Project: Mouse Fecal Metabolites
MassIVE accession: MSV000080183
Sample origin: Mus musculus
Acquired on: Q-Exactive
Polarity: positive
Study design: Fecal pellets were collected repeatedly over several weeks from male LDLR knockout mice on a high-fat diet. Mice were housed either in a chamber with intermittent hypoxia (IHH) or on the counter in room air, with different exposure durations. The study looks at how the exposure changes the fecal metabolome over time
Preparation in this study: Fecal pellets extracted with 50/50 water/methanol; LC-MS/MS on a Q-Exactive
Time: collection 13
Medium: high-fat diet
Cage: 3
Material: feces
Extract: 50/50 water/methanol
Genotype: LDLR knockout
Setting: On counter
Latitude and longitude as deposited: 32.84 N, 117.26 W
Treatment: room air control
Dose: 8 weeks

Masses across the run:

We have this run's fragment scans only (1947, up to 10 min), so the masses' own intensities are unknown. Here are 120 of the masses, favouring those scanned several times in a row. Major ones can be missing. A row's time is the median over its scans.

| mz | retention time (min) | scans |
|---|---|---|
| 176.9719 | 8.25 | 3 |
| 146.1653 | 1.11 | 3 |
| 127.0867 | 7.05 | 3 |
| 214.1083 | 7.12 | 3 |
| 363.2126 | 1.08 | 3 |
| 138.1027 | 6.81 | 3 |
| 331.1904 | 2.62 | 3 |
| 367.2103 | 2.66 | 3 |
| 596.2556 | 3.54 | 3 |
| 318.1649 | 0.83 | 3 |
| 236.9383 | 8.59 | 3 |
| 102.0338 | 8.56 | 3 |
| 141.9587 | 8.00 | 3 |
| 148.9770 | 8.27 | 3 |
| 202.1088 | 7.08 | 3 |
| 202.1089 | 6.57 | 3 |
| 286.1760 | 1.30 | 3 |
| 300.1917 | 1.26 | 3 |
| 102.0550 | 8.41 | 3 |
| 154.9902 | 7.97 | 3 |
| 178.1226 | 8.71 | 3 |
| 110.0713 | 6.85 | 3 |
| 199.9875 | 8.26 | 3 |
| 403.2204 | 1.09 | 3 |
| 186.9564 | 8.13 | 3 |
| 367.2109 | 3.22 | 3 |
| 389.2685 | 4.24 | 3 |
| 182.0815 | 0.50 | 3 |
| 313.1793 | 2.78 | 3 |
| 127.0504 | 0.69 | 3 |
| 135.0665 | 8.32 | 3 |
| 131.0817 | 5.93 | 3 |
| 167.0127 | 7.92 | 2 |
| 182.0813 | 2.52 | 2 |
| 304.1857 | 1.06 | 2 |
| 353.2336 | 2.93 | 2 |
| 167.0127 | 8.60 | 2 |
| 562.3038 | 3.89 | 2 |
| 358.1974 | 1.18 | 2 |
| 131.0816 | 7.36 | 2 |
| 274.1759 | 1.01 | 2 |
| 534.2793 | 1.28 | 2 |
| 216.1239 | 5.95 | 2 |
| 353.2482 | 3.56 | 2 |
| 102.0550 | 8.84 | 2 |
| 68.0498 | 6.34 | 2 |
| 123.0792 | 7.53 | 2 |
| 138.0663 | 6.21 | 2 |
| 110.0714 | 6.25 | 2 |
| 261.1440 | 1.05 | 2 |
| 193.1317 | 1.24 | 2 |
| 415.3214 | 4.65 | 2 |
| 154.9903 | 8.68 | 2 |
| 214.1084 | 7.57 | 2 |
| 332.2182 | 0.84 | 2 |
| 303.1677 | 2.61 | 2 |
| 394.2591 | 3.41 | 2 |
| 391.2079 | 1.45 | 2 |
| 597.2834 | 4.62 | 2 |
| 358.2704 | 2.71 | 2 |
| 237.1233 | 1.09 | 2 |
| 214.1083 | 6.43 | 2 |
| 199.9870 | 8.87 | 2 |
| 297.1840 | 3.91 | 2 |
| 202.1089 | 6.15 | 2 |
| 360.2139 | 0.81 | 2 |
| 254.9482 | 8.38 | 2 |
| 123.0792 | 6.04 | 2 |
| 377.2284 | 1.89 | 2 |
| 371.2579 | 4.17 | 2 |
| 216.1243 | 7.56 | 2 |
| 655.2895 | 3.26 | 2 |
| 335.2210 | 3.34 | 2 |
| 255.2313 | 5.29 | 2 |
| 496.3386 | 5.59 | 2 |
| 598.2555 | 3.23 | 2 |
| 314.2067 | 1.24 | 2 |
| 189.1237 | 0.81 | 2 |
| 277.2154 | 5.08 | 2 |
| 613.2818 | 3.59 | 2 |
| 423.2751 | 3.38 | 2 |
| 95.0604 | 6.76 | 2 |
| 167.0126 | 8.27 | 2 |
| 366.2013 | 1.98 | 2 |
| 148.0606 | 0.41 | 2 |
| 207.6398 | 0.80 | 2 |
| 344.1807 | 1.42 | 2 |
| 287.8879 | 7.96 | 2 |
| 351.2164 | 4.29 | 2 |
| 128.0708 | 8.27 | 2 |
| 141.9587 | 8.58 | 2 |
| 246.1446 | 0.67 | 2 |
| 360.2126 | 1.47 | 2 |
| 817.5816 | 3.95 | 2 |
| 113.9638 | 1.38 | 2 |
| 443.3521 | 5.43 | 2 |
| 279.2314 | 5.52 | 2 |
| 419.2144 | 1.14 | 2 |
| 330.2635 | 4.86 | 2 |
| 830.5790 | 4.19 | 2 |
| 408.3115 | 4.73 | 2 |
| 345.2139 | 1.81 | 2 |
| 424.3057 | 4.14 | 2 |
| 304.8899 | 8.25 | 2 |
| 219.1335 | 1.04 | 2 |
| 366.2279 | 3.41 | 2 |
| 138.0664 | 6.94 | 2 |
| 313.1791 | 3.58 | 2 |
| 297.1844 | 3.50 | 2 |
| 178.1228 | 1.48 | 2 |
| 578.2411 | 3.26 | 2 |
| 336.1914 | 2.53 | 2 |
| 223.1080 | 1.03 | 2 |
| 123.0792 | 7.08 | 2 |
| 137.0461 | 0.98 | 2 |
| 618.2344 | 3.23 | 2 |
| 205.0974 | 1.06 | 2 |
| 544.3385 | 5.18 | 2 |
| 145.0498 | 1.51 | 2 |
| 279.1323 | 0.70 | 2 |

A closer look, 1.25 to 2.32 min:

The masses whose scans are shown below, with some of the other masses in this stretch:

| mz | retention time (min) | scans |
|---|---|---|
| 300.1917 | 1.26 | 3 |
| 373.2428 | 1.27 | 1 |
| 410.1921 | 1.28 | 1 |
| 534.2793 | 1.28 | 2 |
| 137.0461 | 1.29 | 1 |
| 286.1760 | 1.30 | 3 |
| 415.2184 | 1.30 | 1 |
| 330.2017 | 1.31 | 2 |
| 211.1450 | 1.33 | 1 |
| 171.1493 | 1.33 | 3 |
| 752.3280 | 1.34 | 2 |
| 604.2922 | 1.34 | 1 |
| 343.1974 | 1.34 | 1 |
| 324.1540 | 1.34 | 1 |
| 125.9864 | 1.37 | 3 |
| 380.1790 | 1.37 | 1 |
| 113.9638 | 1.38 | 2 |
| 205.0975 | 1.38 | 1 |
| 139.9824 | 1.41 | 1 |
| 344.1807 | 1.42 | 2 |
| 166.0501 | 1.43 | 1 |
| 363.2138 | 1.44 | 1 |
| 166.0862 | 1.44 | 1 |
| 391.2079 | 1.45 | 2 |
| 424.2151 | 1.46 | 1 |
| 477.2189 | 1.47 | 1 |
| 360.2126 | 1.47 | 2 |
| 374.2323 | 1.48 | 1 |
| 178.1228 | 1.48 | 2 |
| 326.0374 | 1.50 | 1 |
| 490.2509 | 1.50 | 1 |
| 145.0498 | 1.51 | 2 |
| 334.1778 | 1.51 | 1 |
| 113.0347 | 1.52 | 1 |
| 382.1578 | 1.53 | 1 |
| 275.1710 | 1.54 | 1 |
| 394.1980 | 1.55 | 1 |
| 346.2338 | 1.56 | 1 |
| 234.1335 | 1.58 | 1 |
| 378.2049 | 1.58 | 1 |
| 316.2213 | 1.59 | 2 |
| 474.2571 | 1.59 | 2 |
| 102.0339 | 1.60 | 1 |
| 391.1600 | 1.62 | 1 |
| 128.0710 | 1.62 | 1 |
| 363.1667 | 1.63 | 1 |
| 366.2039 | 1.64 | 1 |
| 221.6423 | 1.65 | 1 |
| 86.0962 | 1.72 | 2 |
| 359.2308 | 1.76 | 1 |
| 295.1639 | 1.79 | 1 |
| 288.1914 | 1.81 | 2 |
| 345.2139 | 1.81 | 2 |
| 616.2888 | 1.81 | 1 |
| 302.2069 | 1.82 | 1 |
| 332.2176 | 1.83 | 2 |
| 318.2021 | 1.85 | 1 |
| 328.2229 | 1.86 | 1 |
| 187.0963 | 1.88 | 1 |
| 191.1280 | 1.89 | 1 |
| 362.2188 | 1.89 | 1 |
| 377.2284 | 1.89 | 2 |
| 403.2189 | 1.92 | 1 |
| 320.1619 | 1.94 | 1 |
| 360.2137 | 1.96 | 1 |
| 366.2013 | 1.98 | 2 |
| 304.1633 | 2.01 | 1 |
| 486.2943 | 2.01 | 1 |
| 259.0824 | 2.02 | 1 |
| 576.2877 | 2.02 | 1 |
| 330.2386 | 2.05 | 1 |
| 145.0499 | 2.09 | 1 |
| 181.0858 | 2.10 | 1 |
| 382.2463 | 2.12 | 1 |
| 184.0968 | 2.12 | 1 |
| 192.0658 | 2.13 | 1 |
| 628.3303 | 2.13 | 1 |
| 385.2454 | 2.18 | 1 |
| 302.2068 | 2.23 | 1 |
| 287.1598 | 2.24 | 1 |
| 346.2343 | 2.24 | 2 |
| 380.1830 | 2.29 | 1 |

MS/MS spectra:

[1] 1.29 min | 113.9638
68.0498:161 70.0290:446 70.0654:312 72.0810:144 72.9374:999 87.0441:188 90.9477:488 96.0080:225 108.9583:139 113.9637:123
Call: Reads as iron adduct ion (FeC2H4NO+). (p = 0.97)

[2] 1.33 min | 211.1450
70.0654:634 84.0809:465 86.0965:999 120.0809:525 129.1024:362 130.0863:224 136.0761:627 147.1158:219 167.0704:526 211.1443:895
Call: Best ion formula, uncertain: C11H19N2O2+. (p = 0.52).
Structure candidates for C11H18N2O2 [M+H]+, most likely first:
  15% Cyclo(proline-leucine), CC(C)CC1NC(=O)C2CCCN2C1=O
  85% other
Fragment ions:
  211.1443: C11H19N2O2+ (precursor)
  136.0761: C8H10NO+ (loss of C3H9NO)
  130.0863: C6H12NO2+ (loss of C5H7N)
  129.1024: C6H13N2O+ (loss of C5H6O)
  120.0809: C8H10N+ (loss of C3H9NO2)
  86.0965: C5H12N+
  84.0809: C5H10N+
  70.0654: C4H8N+

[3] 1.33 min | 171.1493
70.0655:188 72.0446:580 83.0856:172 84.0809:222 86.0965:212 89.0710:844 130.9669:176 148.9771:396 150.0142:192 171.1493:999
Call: [M+H]+ of C9H18N2O; best candidate, uncertain: 3-Cyclohexyl-1,1-dimethylurea, CN(C)C(=O)NC1CCCCC1. (p = 0.59).
Structure candidates for C9H18N2O [M+H]+, most likely first:
  59% 3-Cyclohexyl-1,1-dimethylurea, CN(C)C(=O)NC1CCCCC1
  41% other
Fragment ions:
  171.1493: C9H19N2O+ (precursor)
  89.0710: C3H9N2O+ (loss of C6H10)
  86.0965: C5H12N+ (loss of C4H7NO)
  84.0809: C5H10N+ (loss of C4H9NO)
  83.0856: C6H11+ (loss of C3H8N2O)
  72.0446: C3H6NO+ (loss of C6H13N)
  70.0655: C4H8N+

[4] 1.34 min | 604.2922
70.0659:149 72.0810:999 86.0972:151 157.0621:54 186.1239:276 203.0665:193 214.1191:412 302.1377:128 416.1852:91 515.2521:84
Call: Small ions: 86.0972 C5H12N+, 72.0810 C4H10N+, 70.0659 C4H8N+. Possible markers: 86.0972 (leucine or isoleucine immonium).

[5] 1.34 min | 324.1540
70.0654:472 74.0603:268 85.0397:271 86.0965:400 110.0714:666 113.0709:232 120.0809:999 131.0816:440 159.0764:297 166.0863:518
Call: [M+H]+ of C15H21N3O5; a weak lead is Gly-Thr-Phe, CC(O)C(NC(=O)CN)C(=O)NC(Cc1ccccc1)C(=O)O or something close to it. (p = 0.61).
Fragment ions:
  166.0863: C9H12NO2+
  159.0764: C6H11N2O3+
  131.0816: C5H11N2O2+
  120.0809: C8H10N+
  113.0709: C5H9N2O+
  110.0714: C5H8N3+
  86.0965: C5H12N+
  85.0397: C3H5N2O+
  74.0603: C3H8NO+
  70.0654: C4H8N+

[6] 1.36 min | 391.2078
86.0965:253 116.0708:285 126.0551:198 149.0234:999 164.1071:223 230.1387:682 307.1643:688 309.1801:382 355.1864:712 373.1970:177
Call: Ion C17H31N2O8+, likely [M+H]+ of C17H30N2O8; structure open. (p = 0.88). Class: Carboxylic acids and derivatives. This scan alone may not settle the call.
Fragment ions:
  373.1970: C17H29N2O7+ (loss of H2O)
  355.1864: C17H27N2O6+ (loss of 2 H2O)
  309.1801: C16H25N2O4+
  307.1643: C16H23N2O4+
  230.1387: C11H20NO4+
  164.1071: C10H14NO+
  149.0234: C8H5O3+
  126.0551: C6H8NO2+
  116.0708: C5H10NO2+
  86.0965: C5H12N+

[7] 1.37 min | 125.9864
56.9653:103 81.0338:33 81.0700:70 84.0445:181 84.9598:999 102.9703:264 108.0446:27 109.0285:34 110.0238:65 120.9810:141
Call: Reads as calcium adduct ion (CaC3H4NO2+). (p = 0.65)

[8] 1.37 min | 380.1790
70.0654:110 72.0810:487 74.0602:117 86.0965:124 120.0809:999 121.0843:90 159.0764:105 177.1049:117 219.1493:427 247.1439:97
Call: [M+H]+ of C18H25N3O6; probably Val-Phe-Asp, CC(C)C(N)C(=O)NC(Cc1ccccc1)C(=O)NC(CC(=O)O)C(=O)O or a near isomer. (p = 0.71).
Fragment ions:
  247.1439: C14H19N2O2+
  219.1493: C13H19N2O+
  159.0764: C6H11N2O3+
  120.0809: C8H10N+
  86.0965: C5H12N+
  74.0602: C3H8NO+
  72.0810: C4H10N+
  70.0654: C4H8N+

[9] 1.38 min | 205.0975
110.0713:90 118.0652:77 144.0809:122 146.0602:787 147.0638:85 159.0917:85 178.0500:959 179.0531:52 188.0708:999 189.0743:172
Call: Likely Tryptophan, NC(Cc1c[nH]c2ccccc12)C(=O)O (C11H12N2O2, [M+H]+). (p = 0.88). Class: Indoles and derivatives.
Structure candidates for C11H12N2O2 [M+H]+, most likely first:
  88% Tryptophan, NC(Cc1c[nH]c2ccccc12)C(=O)O
  12% other
Fragment ions:
  188.0708: C11H10NO2+ (loss of NH3)
  159.0917: C10H11N2+ tryptophan immonium
  146.0602: C9H8NO+ (loss of C2H5NO)
  144.0809: C10H10N+ (loss of CH3NO2)
  118.0652: C8H8N+ (*c1c[nH]c2ccccc12)

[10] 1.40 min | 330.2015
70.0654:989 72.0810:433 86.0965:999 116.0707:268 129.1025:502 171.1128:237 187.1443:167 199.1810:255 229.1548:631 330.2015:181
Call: Best ion formula, uncertain: C15H28N3O5+. (p = 0.77).
Fragment ions:
  330.2015: C15H28N3O5+ (precursor)
  229.1548: C11H21N2O3+
  199.1810: C11H23N2O+
  187.1443: C9H19N2O2+
  171.1128: C8H15N2O2+
  129.1025: C6H13N2O+
  116.0707: C5H10NO2+
  86.0965: C5H12N+
  72.0810: C4H10N+
  70.0654: C4H8N+

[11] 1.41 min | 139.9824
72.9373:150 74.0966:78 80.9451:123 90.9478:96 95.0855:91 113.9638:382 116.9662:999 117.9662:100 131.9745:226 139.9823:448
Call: Reads as inorganic or metal-containing ion. (p = 0.80)

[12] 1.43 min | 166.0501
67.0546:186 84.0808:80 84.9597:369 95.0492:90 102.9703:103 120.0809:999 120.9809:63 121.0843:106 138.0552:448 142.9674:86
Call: Best ion formula, uncertain: C8H8NO3+. The call may need more than this one scan. Much of the strong signal is not assigned to this ion.

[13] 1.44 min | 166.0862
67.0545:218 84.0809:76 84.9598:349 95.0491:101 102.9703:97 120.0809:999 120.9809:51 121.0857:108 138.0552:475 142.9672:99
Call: Likely Phenylalanine, NC(Cc1ccccc1)C(=O)O (C9H11NO2, [M+H]+). (p = 0.71).
Structure candidates for C9H11NO2 [M+H]+, most likely first:
  71% Phenylalanine, NC(Cc1ccccc1)C(=O)O
  4% 2-amino-2-cyclohepta-2,4,6-trien-1-ylacetic acid, NC(C(=O)O)C1C=CC=CC=C1
  25% other
Fragment ions:
  138.0552: C7H8NO2+ (loss of C2H4)
  120.0809: C8H10N+ phenylalanine immonium
  95.0491: C6H7O+ (loss of C3H5NO)
  84.0809: C5H10N+ (loss of C4H2O2)
  67.0545: C5H7+ (loss of C4H5NO2)

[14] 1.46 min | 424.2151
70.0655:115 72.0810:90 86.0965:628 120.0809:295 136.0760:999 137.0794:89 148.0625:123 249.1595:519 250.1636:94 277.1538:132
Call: Small ions: 120.0809 C8H10N+, 86.0965 C5H12N+, 72.0810 C4H10N+, 70.0655 C4H8N+. Possible markers: 120.0809 (phenylalanine immonium), 86.0965 (leucine or isoleucine immonium).

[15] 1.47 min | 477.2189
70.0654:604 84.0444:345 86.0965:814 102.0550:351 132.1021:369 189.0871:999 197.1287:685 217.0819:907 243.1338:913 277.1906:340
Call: Best ion formula, uncertain: C19H33N4O10+. (p = 0.65).
Fragment ions:
  277.1906: C16H25N2O2+
  243.1338: C11H19N2O4+
  217.0819: C8H13N2O5+
  197.1287: C10H17N2O2+
  189.0871: C7H13N2O4+
  132.1021: C6H14NO2+
  102.0550: C4H8NO2+
  86.0965: C5H12N+
  84.0444: C4H6NO+
  70.0654: C4H8N+

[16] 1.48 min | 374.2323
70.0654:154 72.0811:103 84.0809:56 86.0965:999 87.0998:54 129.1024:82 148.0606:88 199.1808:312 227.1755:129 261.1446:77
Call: [M+H]+ of C17H31N3O6; a weak lead is Ile-Ile-Glu, CCC(C)C(N)C(=O)NC(C(=O)NC(CCC(=O)O)C(=O)O)C(C)CC or something close to it. (p = 0.51).
Structure candidates for C17H31N3O6 [M+H]+, most likely first:
  16% Ile-Ile-Glu, CCC(C)C(N)C(=O)NC(C(=O)NC(CCC(=O)O)C(=O)O)C(C)CC
  10% Leu-Leu-Glu, CC(C)CC(N)C(=O)NC(CC(C)C)C(=O)NC(CCC(=O)O)C(=O)O
  7% Ile-Leu-Glu, CCC(C)C(N)C(=O)NC(CC(C)C)C(=O)NC(CCC(=O)O)C(=O)O
  5% Leu-Ile-Glu, CCC(C)C(NC(=O)C(N)CC(C)C)C(=O)NC(CCC(=O)O)C(=O)O
  62% other
Fragment ions:
  261.1446: C11H21N2O5+
  227.1755: C12H23N2O2+
  199.1808: C11H23N2O+
  148.0606: C5H10NO4+
  129.1024: C6H13N2O+
  86.0965: C5H12N+
  84.0809: C5H10N+
  72.0811: C4H10N+
  70.0654: C4H8N+

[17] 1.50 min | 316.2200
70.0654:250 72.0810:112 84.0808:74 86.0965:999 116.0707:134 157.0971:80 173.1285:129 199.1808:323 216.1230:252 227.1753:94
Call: Best ion formula, uncertain: C15H30N3O4+. This scan alone may not settle the call. (p = 0.62).
Fragment ions:
  227.1753: C12H23N2O2+ (loss of C3H7NO2)
  216.1230: C10H18NO4+
  199.1808: C11H23N2O+
  173.1285: C8H17N2O2+
  157.0971: C7H13N2O2+
  116.0707: C5H10NO2+
  86.0965: C5H12N+
  84.0808: C5H10N+
  72.0810: C4H10N+
  70.0654: C4H8N+

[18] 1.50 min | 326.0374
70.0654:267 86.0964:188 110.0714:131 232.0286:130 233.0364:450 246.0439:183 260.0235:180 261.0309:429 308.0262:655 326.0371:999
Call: Likely Urothion, CSc1c(C(O)CO)sc2nc3nc(N)[nH]c(=O)c3nc12 (C11H11N5O3S2, [M+H]+). (p = 0.77).
Structure candidates for C11H11N5O3S2 [M+H]+, most likely first:
  77% Urothion, CSc1c(C(O)CO)sc2nc3nc(N)[nH]c(=O)c3nc12
  23% other
Fragment ions:
  326.0371: C11H12N5O3S2+ (precursor)
  308.0262: C11H10N5O2S2+ (loss of H2O)
  260.0235: C10H6N5O2S+
  246.0439: C10H8N5OS+ (loss of CH4O2S)
  232.0286: C9H6N5OS+ (loss of C2H6O2S)
  110.0714: C5H8N3+
  70.0654: C4H8N+

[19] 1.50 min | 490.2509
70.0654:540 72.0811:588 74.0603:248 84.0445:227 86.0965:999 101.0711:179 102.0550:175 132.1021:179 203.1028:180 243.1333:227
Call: Small ions: 102.0550 C4H8NO2+, 101.0711 C4H9N2O+, 86.0965 C5H12N+, 84.0445 C4H6NO+, 74.0603 C3H8NO+, 72.0811 C4H10N+, 70.0654 C4H8N+. Possible markers: 86.0965 (leucine or isoleucine immonium), 84.0445 (glutamate or glutamine fragment), 70.0654 (proline immonium).

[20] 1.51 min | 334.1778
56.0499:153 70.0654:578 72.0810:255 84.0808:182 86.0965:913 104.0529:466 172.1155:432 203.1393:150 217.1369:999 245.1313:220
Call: Ion C14H28N3O4S+, likely [M+H]+ of C14H27N3O4S; structure open. (p = 0.74).
Fragment ions:
  245.1313: C11H21N2O2S+ (loss of C3H7NO2)
  217.1369: C10H21N2OS+
  203.1393: C9H19N2O3+
  172.1155: C9H18NS+
  104.0529: C4H10NS+
  86.0965: C5H12N+
  84.0808: C5H10N+
  72.0810: C4H10N+
  70.0654: C4H8N+
  56.0499: C3H6N+

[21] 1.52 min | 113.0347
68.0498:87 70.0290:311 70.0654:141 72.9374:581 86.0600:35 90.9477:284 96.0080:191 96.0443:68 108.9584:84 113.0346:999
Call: The ion is C4H5N2O2+.

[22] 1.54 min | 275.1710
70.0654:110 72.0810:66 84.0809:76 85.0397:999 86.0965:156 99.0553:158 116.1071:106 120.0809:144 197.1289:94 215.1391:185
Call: Small ions: 120.0809 C8H10N+, 99.0553 C4H7N2O+, 86.0965 C5H12N+, 85.0397 C3H5N2O+, 84.0809 C5H10N+, 72.0810 C4H10N+, 70.0654 C4H8N+. Possible markers: 86.0965 (leucine or isoleucine immonium). Ranked ion formulas (unconfirmed): C11H23N4O4+, score 0.21.

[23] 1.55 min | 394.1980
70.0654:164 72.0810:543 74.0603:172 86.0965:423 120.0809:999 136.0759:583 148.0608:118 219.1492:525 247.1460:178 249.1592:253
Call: [M+H]+ of C19H27N3O6; a weak lead is Val-Phe-Glu, CC(C)C(N)C(=O)NC(Cc1ccccc1)C(=O)NC(CCC(=O)O)C(=O)O or something close to it. (p = 0.54).
Fragment ions:
  249.1592: C14H21N2O2+
  247.1460: C14H19N2O2+
  219.1492: C13H19N2O+
  148.0608: C5H10NO4+
  136.0759: C8H10NO+
  120.0809: C8H10N+
  86.0965: C5H12N+
  74.0603: C3H8NO+
  72.0810: C4H10N+
  70.0654: C4H8N+

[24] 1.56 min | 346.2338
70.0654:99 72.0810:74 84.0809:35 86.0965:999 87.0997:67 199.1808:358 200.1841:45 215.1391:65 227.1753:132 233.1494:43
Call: [M+H]+ of C16H31N3O5; a weak lead is Leu-Leu-Thr, CC(C)CC(N)C(=O)NC(CC(C)C)C(=O)NC(C(=O)O)C(C)O or something close to it. (p = 0.51).
Fragment ions:
  233.1494: C10H21N2O4+
  227.1753: C12H23N2O2+
  215.1391: C10H19N2O3+
  199.1808: C11H23N2O+
  86.0965: C5H12N+
  72.0810: C4H10N+
  70.0654: C4H8N+

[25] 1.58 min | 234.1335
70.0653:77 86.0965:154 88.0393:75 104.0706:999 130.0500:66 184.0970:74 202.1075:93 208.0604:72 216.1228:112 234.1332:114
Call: [M+H]+ of C10H19NO5; best candidate, uncertain: Methyl pantothenate, COC(=O)CCNC(=O)C(O)C(C)(C)CO. (p = 0.63). Class: Carboxylic acids and derivatives.
Structure candidates for C10H19NO5 [M+H]+, most likely first:
  63% Methyl pantothenate, COC(=O)CCNC(=O)C(O)C(C)(C)CO
  37% other
Fragment ions:
  234.1332: C10H20NO5+ (precursor)
  216.1228: C10H18NO4+ (loss of H2O)
  202.1075: C9H16NO4+ (loss of CH4O)
  184.0970: C9H14NO3+
  130.0500: C5H8NO3+
  104.0706: C4H10NO2+
  88.0393: C3H6NO2+
  86.0965: C5H12N+
  70.0653: C4H8N+

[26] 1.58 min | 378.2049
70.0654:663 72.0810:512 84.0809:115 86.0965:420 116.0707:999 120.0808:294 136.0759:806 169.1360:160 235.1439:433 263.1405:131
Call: [M+H]+ of C19H27N3O5; a weak lead is Val-Tyr-Pro, CC(C)C(N)C(=O)NC(Cc1ccc(O)cc1)C(=O)N1CCCC1C(=O)O or something close to it. (p = 0.52).
Structure candidates for C19H27N3O5 [M+H]+, most likely first:
  25% Val-Tyr-Pro, CC(C)C(N)C(=O)NC(Cc1ccc(O)cc1)C(=O)N1CCCC1C(=O)O
  21% Tyr-Val-Pro, CC(C)C(NC(=O)C(N)Cc1ccc(O)cc1)C(=O)N1CCCC1C(=O)O
  54% other
Fragment ions:
  263.1405: C14H19N2O3+
  235.1439: C13H19N2O2+
  136.0759: C8H10NO+
  120.0808: C8H10N+
  116.0707: C5H10NO2+
  86.0965: C5H12N+
  84.0809: C5H10N+
  72.0810: C4H10N+
  70.0654: C4H8N+

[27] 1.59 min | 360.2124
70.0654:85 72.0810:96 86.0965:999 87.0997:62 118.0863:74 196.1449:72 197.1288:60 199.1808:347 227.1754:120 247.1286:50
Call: Ion C16H30N3O6+, likely [M+H]+ of C16H29N3O6; structure open. (p = 0.95).
Structure candidates for C16H29N3O6 [M+H]+, most likely first:
  11% Ile-Ile-Asp, CCC(C)C(N)C(=O)NC(C(=O)NC(CC(=O)O)C(=O)O)C(C)CC
  9% Ile-Leu-Asp, CCC(C)C(N)C(=O)NC(CC(C)C)C(=O)NC(CC(=O)O)C(=O)O
  8% Leu-Ile-Asp, CCC(C)C(NC(=O)C(N)CC(C)C)C(=O)NC(CC(=O)O)C(=O)O
  6% Leu-Leu-Asp, CC(C)CC(N)C(=O)NC(CC(C)C)C(=O)NC(CC(=O)O)C(=O)O
  66% other
Fragment ions:
  247.1286: C10H19N2O5+
  227.1754: C12H23N2O2+
  199.1808: C11H23N2O+
  197.1288: C10H17N2O2+
  196.1449: C10H18N3O+
  118.0863: C5H12NO2+
  86.0965: C5H12N+
  72.0810: C4H10N+
  70.0654: C4H8N+

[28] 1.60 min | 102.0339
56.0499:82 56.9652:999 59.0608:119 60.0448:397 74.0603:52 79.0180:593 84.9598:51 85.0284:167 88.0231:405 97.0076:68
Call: No annotation.

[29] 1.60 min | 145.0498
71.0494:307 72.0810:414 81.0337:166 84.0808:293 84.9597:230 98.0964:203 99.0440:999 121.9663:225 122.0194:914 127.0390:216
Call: Precursor loses H2O to 127.0390, CH2O2 to 99.0440, CH2O2 + H2O to 81.0337, C2H2O3 to 71.0494.

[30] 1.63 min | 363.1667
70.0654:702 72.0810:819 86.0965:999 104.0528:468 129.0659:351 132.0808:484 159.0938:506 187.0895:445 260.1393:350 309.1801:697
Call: Ion C17H23N4O5+, likely [M+H]+ of C17H22N4O5; structure open. (p = 0.93).
Fragment ions:
  260.1393: C14H18N3O2+
  132.0808: C9H10N+
  129.0659: C5H9N2O2+
  86.0965: C5H12N+
  72.0810: C4H10N+
  70.0654: C4H8N+

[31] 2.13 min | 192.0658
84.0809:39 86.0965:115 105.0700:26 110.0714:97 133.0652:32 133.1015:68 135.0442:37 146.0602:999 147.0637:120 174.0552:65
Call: Ion C10H10NO3+, likely [M+H]+ of C10H9NO3; structure open. (p = 0.96). Class: Indoles and derivatives.
Structure candidates for C10H9NO3 [M+H]+, most likely first:
  21% (2-oxo-2,3-dihydro-1H-indol-3-yl)acetic acid, O=C(O)CC1C(O)=Nc2ccccc21
  6% 5-hydroxyindole-3-acetic acid, O=C(O)Cc1c[nH]c2ccc(O)cc12
  73% other
Fragment ions:
  174.0552: C10H8NO2+ (loss of H2O)
  146.0602: C9H8NO+ (loss of CH2O2)

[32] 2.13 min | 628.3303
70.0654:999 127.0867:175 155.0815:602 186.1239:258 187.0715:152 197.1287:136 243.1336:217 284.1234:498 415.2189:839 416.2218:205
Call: Ion C27H46N7O10+, likely [M+H]+ of C27H45N7O10; structure open. (p = 0.93).
Fragment ions:
  415.2189: C18H31N4O7+
  197.1287: C10H17N2O2+
  186.1239: C8H16N3O2+
  155.0815: C7H11N2O2+
  127.0867: C6H11N2O+
  70.0654: C4H8N+

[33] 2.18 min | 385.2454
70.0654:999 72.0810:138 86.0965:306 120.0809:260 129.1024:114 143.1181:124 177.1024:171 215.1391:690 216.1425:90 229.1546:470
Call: Ion C18H33N4O5+, likely [M+H]+ of C18H32N4O5; structure open. (p = 0.98).
Fragment ions:
  229.1546: C11H21N2O3+
  215.1391: C10H19N2O3+
  177.1024: C10H13N2O+
  143.1181: C7H15N2O+
  129.1024: C6H13N2O+
  120.0809: C8H10N+
  86.0965: C5H12N+
  72.0810: C4H10N+
  70.0654: C4H8N+

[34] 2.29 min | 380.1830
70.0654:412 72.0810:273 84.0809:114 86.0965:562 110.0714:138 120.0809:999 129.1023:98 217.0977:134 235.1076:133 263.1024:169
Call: [M+H]+ of C18H25N3O6; a weak lead is Phe-Asp-Val, CC(C)C(NC(=O)C(CC(=O)O)NC(=O)C(N)Cc1ccccc1)C(=O)O or something close to it. (p = 0.66). Class: Carboxylic acids and derivatives.
Fragment ions:
  263.1024: C13H15N2O4+
  235.1076: C12H15N2O3+
  217.0977: C12H13N2O2+
  129.1023: C6H13N2O+
  120.0809: C8H10N+
  110.0714: C5H8N3+
  86.0965: C5H12N+
  84.0809: C5H10N+
  72.0810: C4H10N+
  70.0654: C4H8N+

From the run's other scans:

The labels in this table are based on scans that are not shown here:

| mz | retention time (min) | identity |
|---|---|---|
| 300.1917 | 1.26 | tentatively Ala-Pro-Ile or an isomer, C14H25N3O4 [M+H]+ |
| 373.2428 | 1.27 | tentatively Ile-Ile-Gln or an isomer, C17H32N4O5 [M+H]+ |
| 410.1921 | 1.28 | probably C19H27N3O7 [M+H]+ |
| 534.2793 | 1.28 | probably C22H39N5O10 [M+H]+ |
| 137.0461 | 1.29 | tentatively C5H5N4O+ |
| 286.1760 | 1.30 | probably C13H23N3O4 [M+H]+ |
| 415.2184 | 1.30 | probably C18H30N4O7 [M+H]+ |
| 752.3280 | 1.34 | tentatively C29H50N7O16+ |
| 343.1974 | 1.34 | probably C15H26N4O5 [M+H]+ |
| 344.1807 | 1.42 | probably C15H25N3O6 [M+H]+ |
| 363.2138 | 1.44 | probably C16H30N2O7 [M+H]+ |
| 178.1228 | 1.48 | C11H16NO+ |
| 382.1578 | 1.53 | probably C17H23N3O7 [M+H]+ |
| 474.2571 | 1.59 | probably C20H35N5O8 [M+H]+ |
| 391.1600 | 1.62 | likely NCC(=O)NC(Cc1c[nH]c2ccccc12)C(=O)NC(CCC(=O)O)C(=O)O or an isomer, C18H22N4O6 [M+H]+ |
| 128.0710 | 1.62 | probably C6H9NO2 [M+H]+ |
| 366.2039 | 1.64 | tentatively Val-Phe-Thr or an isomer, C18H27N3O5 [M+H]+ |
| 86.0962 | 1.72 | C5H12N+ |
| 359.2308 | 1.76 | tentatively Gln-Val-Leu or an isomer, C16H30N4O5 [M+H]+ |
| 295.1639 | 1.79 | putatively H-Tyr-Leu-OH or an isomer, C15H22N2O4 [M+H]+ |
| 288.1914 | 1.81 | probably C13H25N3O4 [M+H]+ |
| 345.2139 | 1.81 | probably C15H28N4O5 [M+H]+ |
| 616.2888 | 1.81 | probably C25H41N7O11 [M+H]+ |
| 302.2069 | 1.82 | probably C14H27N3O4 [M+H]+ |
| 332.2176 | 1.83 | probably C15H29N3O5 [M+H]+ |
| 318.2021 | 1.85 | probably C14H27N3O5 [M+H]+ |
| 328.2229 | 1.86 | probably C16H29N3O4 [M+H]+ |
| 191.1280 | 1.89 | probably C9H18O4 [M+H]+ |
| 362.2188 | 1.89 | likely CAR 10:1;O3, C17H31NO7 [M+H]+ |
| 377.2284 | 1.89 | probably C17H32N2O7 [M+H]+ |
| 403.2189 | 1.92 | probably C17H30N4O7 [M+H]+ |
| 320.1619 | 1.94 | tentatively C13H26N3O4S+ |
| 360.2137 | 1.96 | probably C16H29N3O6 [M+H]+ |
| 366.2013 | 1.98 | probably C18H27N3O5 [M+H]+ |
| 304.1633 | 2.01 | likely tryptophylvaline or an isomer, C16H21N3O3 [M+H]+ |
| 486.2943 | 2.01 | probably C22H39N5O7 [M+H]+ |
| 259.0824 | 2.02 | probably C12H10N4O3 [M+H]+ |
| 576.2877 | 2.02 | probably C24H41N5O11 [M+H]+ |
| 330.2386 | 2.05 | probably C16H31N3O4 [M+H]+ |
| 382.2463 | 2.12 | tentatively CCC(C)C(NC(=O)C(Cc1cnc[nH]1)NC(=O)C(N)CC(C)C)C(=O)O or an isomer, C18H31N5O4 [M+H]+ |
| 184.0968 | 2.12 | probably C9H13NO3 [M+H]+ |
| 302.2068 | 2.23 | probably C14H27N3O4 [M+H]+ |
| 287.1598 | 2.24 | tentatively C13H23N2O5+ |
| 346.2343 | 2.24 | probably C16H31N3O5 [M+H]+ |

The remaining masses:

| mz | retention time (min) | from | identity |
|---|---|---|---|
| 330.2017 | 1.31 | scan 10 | tentatively C15H28N3O5+ |
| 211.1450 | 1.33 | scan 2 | tentatively C11H19N2O2+ |
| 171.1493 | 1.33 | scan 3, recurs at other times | tentatively 3-Cyclohexyl-1,1-dimethylurea, C9H18N2O [M+H]+ (perhaps background, or a peak's tail) |
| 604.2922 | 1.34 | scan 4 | unknown |
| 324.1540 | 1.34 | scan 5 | tentatively Gly-Thr-Phe or an isomer, C15H21N3O5 [M+H]+ |
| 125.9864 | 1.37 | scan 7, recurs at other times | probably a calcium adduct ion (perhaps background, or a peak's tail) |
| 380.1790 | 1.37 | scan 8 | likely Val-Phe-Asp or an isomer, C18H25N3O6 [M+H]+ |
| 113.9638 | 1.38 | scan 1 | probably an iron adduct ion |
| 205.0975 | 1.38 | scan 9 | likely Tryptophan, C11H12N2O2 [M+H]+ |
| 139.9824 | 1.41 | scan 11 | probably an inorganic or metal-containing ion |
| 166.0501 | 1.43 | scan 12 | tentatively C8H8NO3+ (the spectrum may be mixed) |
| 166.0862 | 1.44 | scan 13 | likely Phenylalanine, C9H11NO2 [M+H]+ |
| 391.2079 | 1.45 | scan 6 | probably C17H30N2O8 [M+H]+ |
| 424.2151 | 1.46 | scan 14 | unknown |
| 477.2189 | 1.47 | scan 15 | tentatively C19H33N4O10+ |
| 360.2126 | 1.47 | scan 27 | probably C16H29N3O6 [M+H]+ |
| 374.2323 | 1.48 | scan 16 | tentatively Ile-Ile-Glu or an isomer, C17H31N3O6 [M+H]+ |
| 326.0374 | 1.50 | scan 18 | likely Urothion, C11H11N5O3S2 [M+H]+ |
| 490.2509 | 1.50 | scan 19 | unknown |
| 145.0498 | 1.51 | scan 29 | unknown |
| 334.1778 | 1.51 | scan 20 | probably C14H27N3O4S [M+H]+ |
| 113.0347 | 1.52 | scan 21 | probably C4H5N2O2+ |
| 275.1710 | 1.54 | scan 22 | unknown |
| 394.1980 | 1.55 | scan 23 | tentatively Val-Phe-Glu or an isomer, C19H27N3O6 [M+H]+ |
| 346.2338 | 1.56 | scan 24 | tentatively Leu-Leu-Thr or an isomer, C16H31N3O5 [M+H]+ |
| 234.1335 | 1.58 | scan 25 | tentatively Methyl pantothenate, C10H19NO5 [M+H]+ |
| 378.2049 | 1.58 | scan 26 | tentatively Val-Tyr-Pro or an isomer, C19H27N3O5 [M+H]+ |
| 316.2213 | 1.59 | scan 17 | tentatively C15H30N3O4+ |
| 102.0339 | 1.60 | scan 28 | unknown |
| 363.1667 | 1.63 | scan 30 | probably C17H22N4O5 [M+H]+ |
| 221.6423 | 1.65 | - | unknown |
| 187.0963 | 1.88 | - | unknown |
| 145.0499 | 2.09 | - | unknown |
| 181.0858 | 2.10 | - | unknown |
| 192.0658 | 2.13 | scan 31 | probably C10H9NO3 [M+H]+ |
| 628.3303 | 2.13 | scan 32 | probably C27H45N7O10 [M+H]+ |
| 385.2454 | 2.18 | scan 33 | probably C18H32N4O5 [M+H]+ |
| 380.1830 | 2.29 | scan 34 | tentatively Phe-Asp-Val or an isomer, C18H25N3O6 [M+H]+ |